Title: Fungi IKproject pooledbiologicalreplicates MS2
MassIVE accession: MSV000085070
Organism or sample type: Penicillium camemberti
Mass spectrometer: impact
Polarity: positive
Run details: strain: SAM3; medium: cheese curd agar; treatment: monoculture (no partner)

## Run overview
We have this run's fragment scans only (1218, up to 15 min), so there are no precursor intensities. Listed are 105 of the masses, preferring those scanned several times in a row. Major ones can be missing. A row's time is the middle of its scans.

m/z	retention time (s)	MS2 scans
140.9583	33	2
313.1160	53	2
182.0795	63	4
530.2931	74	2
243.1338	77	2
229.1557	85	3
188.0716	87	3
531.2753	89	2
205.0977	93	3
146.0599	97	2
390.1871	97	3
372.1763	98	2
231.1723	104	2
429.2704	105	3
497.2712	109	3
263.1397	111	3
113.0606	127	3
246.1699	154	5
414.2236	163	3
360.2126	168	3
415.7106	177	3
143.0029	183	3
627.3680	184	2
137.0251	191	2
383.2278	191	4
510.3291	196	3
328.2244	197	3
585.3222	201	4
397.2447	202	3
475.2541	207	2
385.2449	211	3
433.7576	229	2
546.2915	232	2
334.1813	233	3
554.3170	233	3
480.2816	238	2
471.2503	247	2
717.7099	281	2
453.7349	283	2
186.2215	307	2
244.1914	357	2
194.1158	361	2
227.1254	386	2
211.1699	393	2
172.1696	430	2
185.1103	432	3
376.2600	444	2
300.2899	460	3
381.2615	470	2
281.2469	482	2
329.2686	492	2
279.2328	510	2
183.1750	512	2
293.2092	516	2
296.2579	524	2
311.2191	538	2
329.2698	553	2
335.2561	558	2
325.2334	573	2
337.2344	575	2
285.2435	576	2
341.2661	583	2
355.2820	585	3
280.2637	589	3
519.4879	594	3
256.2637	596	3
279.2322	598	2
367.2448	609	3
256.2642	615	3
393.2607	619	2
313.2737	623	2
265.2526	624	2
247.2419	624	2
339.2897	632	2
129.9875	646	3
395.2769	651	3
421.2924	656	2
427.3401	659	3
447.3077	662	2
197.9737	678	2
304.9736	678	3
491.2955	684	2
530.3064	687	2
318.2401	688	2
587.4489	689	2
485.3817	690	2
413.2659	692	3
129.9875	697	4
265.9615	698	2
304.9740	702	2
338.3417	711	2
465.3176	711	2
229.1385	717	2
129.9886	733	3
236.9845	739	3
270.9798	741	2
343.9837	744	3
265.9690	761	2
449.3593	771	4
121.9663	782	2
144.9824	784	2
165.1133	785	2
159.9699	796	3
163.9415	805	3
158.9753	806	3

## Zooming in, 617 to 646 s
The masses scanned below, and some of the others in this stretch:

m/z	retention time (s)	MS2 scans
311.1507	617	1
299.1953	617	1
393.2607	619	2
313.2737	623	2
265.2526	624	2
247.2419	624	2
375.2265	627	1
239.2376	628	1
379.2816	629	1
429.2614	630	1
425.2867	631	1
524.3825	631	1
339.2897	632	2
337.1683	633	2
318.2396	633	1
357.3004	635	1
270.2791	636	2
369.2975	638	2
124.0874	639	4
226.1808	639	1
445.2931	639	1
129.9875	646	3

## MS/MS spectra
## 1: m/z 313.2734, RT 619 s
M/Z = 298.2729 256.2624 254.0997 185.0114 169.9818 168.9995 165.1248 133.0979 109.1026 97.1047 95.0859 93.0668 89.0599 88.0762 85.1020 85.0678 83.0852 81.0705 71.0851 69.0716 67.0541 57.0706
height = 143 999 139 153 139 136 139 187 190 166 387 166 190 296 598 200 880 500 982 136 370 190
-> By mass alone: 109.1026 C8H13+, 95.0859 C7H11+, 89.0599 C4H9O2+, 88.0762 C4H10NO+, 85.1020 C6H13+, 83.0852 C6H11+, 81.0705 C6H9+, 71.0851 C5H11+, 67.0541 C5H7+, 57.0706 C4H9+. Commonly read as 89.0599 (polyethylene glycol unit), though other structures fit.

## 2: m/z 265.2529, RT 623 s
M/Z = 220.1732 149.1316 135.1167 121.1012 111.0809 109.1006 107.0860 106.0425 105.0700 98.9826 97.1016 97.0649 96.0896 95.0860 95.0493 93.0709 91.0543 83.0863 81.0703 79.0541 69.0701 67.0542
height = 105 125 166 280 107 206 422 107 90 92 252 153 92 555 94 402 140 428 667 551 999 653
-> Ion formula C18H33O+; adduct and structure open. Class: Fatty Acyls.
Peak assignments: m/z 67.0542 C5H7+ | m/z 69.0701 C5H9+ | m/z 79.0541 C6H7+ | m/z 81.0703 C6H9+ | m/z 83.0863 C6H11+ | m/z 91.0543 C7H7+ | m/z 93.0709 C7H9+ | m/z 95.0493 C6H7O+ | m/z 95.0860 C7H11+ | m/z 97.0649 C6H9O+ | m/z 97.1016 C7H13+ | m/z 105.0700 C8H9+ | m/z 107.0860 C8H11+ | m/z 109.1006 C8H13+ | m/z 111.0809 C7H11O+ | m/z 121.1012 C9H13+ | m/z 135.1167 C10H15+

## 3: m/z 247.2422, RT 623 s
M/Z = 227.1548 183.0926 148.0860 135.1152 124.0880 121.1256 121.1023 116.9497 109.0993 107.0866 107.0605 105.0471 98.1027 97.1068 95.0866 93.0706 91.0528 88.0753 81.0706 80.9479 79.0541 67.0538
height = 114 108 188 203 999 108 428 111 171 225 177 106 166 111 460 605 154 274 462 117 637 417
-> Ion formula C18H31+; adduct and structure open.
Peak assignments: m/z 67.0538 C5H7+ | m/z 79.0541 C6H7+ | m/z 81.0706 C6H9+ | m/z 93.0706 C7H9+ | m/z 95.0866 C7H11+ | m/z 107.0866 C8H11+ | m/z 121.1023 C9H13+

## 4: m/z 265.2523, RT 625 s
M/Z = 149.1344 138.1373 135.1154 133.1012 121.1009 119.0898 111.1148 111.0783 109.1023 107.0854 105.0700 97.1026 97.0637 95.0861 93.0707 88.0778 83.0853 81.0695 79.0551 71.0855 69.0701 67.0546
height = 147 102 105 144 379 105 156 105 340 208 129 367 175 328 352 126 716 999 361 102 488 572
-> Ion formula C18H33O+; adduct and structure open. Class: Fatty Acyls.
Peak assignments: m/z 67.0546 C5H7+ | m/z 69.0701 C5H9+ | m/z 71.0855 C5H11+ | m/z 79.0551 C6H7+ | m/z 81.0695 C6H9+ | m/z 83.0853 C6H11+ | m/z 93.0707 C7H9+ | m/z 95.0861 C7H11+ | m/z 97.1026 C7H13+ | m/z 105.0700 C8H9+ | m/z 107.0854 C8H11+ | m/z 109.1023 C8H13+ | m/z 121.1009 C9H13+ | m/z 133.1012 C10H13+

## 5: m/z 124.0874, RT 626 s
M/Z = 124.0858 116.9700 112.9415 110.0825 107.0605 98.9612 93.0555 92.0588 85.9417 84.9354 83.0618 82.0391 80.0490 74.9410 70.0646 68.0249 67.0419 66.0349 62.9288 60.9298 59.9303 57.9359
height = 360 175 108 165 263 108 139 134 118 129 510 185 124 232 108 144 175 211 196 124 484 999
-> Tentative composition C6H10N3+. Some main peaks are unassigned, so the spectrum may be mixed.

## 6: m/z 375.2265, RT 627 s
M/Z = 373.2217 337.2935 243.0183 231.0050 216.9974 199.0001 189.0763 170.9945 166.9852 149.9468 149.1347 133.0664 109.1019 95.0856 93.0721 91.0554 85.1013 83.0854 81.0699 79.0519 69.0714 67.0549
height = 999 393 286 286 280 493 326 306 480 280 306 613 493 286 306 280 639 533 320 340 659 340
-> By mass alone: 109.1019 C8H13+, 95.0856 C7H11+, 91.0554 C7H7+, 85.1013 C6H13+, 83.0854 C6H11+, 81.0699 C6H9+, 67.0549 C5H7+. Commonly read as 91.0554 (benzyl or tropylium), though other structures fit.

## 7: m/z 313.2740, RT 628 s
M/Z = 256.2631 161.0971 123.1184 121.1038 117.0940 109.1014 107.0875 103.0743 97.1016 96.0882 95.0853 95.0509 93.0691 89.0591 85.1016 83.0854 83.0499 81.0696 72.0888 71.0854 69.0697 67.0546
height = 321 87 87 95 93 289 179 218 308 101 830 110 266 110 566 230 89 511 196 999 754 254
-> Ion formula C19H37O3+; adduct and structure open.
Peak assignments: m/z 67.0546 C5H7+ | m/z 69.0697 C5H9+ | m/z 71.0854 C5H11+ | m/z 81.0696 C6H9+ | m/z 83.0499 C5H7O+ | m/z 83.0854 C6H11+ | m/z 85.1016 C6H13+ | m/z 93.0691 C7H9+ | m/z 95.0853 C7H11+ | m/z 97.1016 C7H13+ | m/z 109.1014 C8H13+

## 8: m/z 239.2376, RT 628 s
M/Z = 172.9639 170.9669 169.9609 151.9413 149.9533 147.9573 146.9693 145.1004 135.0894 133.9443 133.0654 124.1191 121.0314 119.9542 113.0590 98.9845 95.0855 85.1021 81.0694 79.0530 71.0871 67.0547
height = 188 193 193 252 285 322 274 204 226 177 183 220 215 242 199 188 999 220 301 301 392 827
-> Tentative composition C16H31O+. Some main peaks are unassigned, so the spectrum may be mixed.

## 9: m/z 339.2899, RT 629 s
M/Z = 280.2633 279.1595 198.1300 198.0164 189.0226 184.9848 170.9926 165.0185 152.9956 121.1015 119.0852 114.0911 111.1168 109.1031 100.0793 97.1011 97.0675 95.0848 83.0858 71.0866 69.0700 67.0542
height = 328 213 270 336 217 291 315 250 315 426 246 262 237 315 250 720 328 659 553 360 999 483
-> Ion formula C21H39O3+; adduct and structure open. Some main peaks are unassigned, so the spectrum may be mixed.

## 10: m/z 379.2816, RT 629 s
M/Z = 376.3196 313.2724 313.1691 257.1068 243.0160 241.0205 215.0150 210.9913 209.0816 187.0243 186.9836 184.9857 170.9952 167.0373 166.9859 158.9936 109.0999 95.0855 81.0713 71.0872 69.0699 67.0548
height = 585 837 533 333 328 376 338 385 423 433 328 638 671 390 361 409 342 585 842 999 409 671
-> By mass alone: 95.0855 C7H11+, 69.0699 C5H9+, 67.0548 C5H7+.

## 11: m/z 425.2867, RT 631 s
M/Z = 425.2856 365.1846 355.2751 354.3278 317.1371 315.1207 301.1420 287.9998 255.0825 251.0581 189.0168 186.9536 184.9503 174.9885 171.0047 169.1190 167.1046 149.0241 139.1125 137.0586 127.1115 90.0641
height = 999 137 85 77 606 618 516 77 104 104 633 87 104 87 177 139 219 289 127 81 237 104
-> Tentative composition C22H42NaO6+. This ion alone may not settle the call.

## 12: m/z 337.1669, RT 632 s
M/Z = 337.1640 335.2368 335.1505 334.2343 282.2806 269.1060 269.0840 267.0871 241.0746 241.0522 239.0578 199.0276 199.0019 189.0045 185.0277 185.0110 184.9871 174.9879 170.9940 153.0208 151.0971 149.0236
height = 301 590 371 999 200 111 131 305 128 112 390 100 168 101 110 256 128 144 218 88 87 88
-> Precursor loses C5H8 to 269.1060.

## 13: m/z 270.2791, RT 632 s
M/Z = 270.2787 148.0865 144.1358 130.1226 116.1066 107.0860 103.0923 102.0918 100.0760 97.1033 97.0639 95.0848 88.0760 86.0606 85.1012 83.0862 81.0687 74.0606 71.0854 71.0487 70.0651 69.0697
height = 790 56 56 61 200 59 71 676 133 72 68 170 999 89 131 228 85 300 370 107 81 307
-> Tentatively Heptadecanamide, CCCCCCCCCCCCCCCCC(N)=O or a related isomer (C17H35NO, [M+H]+).
Peak assignments: m/z 69.0697 C5H9+ | m/z 70.0651 C4H8N+ | m/z 71.0487 C4H7O+ | m/z 71.0854 C5H11+ | m/z 74.0606 C3H8NO+ | m/z 83.0862 C6H11+ | m/z 85.1012 C6H13+ | m/z 86.0606 C4H8NO+ | m/z 88.0760 C4H10NO+ | m/z 95.0848 C7H11+ | m/z 100.0760 C5H10NO+ | m/z 102.0918 C5H12NO+ | m/z 107.0860 C8H11+ | m/z 116.1066 C6H14NO+ | m/z 130.1226 C7H16NO+ | m/z 270.2787 C17H36NO+ (precursor)

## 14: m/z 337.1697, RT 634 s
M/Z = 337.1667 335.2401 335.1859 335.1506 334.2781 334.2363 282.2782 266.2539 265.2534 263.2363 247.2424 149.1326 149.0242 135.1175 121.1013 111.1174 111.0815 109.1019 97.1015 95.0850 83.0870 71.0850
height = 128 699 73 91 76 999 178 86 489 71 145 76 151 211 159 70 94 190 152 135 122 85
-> By mass alone: 149.1326 C11H17+, 135.1175 C10H15+, 121.1013 C9H13+, 111.1174 C8H15+, 111.0815 C7H11O+, 109.1019 C8H13+, 97.1015 C7H13+, 71.0850 C5H11+.

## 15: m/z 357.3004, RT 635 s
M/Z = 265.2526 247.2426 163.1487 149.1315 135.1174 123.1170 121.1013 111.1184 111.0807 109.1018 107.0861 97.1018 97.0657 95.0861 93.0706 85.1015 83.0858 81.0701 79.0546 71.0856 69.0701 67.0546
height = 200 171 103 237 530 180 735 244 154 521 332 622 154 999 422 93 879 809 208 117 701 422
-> A weak lead: MG 18:1, C21H40O4, [M+H]+.
Peak assignments: m/z 67.0546 C5H7+ | m/z 69.0701 C5H9+ | m/z 71.0856 C5H11+ | m/z 79.0546 C6H7+ | m/z 81.0701 C6H9+ | m/z 83.0858 C6H11+ | m/z 85.1015 C6H13+ | m/z 93.0706 C7H9+ | m/z 95.0861 C7H11+ | m/z 97.0657 C6H9O+ | m/z 97.1018 C7H13+ | m/z 107.0861 C8H11+ | m/z 109.1018 C8H13+ | m/z 111.0807 C7H11O+ | m/z 121.1013 C9H13+ | m/z 123.1170 C9H15+ | m/z 135.1174 C10H15+ | m/z 163.1487 C12H19+ | m/z 247.2426 C18H31+ | m/z 265.2526 C18H33O+ (C3H8O3 lost)

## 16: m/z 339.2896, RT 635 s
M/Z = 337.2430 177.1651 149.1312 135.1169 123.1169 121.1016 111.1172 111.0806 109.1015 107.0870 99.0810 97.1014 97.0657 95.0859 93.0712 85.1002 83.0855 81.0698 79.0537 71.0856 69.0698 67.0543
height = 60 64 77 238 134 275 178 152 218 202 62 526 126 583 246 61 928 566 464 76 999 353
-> Elutes with scan 15, and the two masses fit one molecule, C21H40O4, as [M+H]+ there and [M+H-H2O]+ here. So this ion is probably C21H39O3+.
Peak assignments: m/z 67.0543 C5H7+ | m/z 69.0698 C5H9+ | m/z 71.0856 C5H11+ | m/z 79.0537 C6H7+ | m/z 81.0698 C6H9+ | m/z 83.0855 C6H11+ | m/z 93.0712 C7H9+ | m/z 95.0859 C7H11+ | m/z 97.0657 C6H9O+ | m/z 97.1014 C7H13+ | m/z 99.0810 C6H11O+ | m/z 109.1015 C8H13+ | m/z 111.0806 C7H11O+ | m/z 111.1172 C8H15+ | m/z 121.1016 C9H13+ | m/z 123.1169 C9H15+ | m/z 135.1169 C10H15+ | m/z 177.1651 C13H21+

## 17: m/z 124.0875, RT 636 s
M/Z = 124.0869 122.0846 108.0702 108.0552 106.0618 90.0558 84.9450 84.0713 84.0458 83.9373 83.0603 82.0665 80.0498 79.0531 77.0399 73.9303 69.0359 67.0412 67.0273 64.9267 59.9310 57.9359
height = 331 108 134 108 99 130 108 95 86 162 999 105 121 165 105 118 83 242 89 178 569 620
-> Tentative composition C6H10N3+.

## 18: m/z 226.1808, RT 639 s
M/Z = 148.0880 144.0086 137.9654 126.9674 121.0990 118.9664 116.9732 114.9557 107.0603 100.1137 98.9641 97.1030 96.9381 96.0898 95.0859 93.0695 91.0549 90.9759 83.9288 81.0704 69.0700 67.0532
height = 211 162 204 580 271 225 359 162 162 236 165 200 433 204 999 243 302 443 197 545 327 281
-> Tentative composition C13H24NO2+. Some main peaks are unassigned, so the spectrum may be mixed.

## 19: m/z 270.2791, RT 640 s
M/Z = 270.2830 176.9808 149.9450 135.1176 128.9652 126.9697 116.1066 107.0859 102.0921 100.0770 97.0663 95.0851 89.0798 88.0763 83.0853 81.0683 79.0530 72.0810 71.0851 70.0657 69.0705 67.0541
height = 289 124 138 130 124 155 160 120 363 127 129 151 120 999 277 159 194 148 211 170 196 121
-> C17H36NO+; most likely C17H35NO as [M+H]+. No structure assigned.
Peak assignments: m/z 67.0541 C5H7+ | m/z 69.0705 C5H9+ | m/z 70.0657 C4H8N+ | m/z 71.0851 C5H11+ | m/z 72.0810 C4H10N+ | m/z 83.0853 C6H11+ | m/z 88.0763 C4H10NO+ | m/z 95.0851 C7H11+ | m/z 100.0770 C5H10NO+ | m/z 102.0921 C5H12NO+ | m/z 107.0859 C8H11+ | m/z 116.1066 C6H14NO+ | m/z 135.1176 C10H15+ | m/z 270.2830 C17H36NO+ (precursor)
Candidates for C17H35NO [M+H]+, with the chance of each: Heptadecanamide, CCCCCCCCCCCCCCCCC(N)=O, p=28% | none of these, p=72%

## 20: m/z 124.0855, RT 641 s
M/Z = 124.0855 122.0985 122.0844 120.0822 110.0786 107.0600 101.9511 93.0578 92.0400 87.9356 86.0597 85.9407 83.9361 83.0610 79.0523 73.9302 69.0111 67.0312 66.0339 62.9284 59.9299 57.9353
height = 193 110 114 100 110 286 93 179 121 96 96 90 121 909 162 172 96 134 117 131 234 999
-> Precursor loses NH3 to 107.0600. By mass alone: 107.0600 C6H7N2+, 66.0339 C4H4N+.

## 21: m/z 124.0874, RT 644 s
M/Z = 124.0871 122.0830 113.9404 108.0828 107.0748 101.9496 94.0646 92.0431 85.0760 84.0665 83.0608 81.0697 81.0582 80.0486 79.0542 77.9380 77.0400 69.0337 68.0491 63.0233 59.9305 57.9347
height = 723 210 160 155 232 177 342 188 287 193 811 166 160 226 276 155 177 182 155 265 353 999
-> Tentative composition C6H10N3+.

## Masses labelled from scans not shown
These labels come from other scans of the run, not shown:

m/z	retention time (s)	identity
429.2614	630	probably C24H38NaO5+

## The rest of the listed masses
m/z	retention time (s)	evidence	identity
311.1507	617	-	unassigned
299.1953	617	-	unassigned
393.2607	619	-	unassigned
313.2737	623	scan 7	C19H37O3+
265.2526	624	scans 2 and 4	C18H33O+
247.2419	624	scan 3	C18H31+
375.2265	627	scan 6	unassigned
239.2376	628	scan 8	tentatively C16H31O+ (the spectrum may be mixed)
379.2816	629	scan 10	unassigned
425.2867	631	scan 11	tentatively C22H42NaO6+
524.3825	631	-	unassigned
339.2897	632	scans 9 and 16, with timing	probably [M+H-H2O]+ of the molecule that gives 357.3004 (tentatively MG 18:1)
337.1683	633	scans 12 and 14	unassigned
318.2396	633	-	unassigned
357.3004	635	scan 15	tentatively MG 18:1, C21H40O4 [M+H]+
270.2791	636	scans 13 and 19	tentatively Heptadecanamide or an isomer, C17H35NO [M+H]+, usually a lab contaminant
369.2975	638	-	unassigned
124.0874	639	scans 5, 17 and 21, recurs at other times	tentatively C6H10N3+ (the spectrum may be mixed) (perhaps background, or a peak's tail)
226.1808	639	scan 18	tentatively C13H24NO2+ (the spectrum may be mixed)
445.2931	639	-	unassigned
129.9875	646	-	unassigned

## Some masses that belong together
- At 635 s, 2 masses probably come from one molecule, tentatively MG 18:1 (C21H40O4): 357.3004 [M+H]+ and 339.2897 [M+H-H2O]+.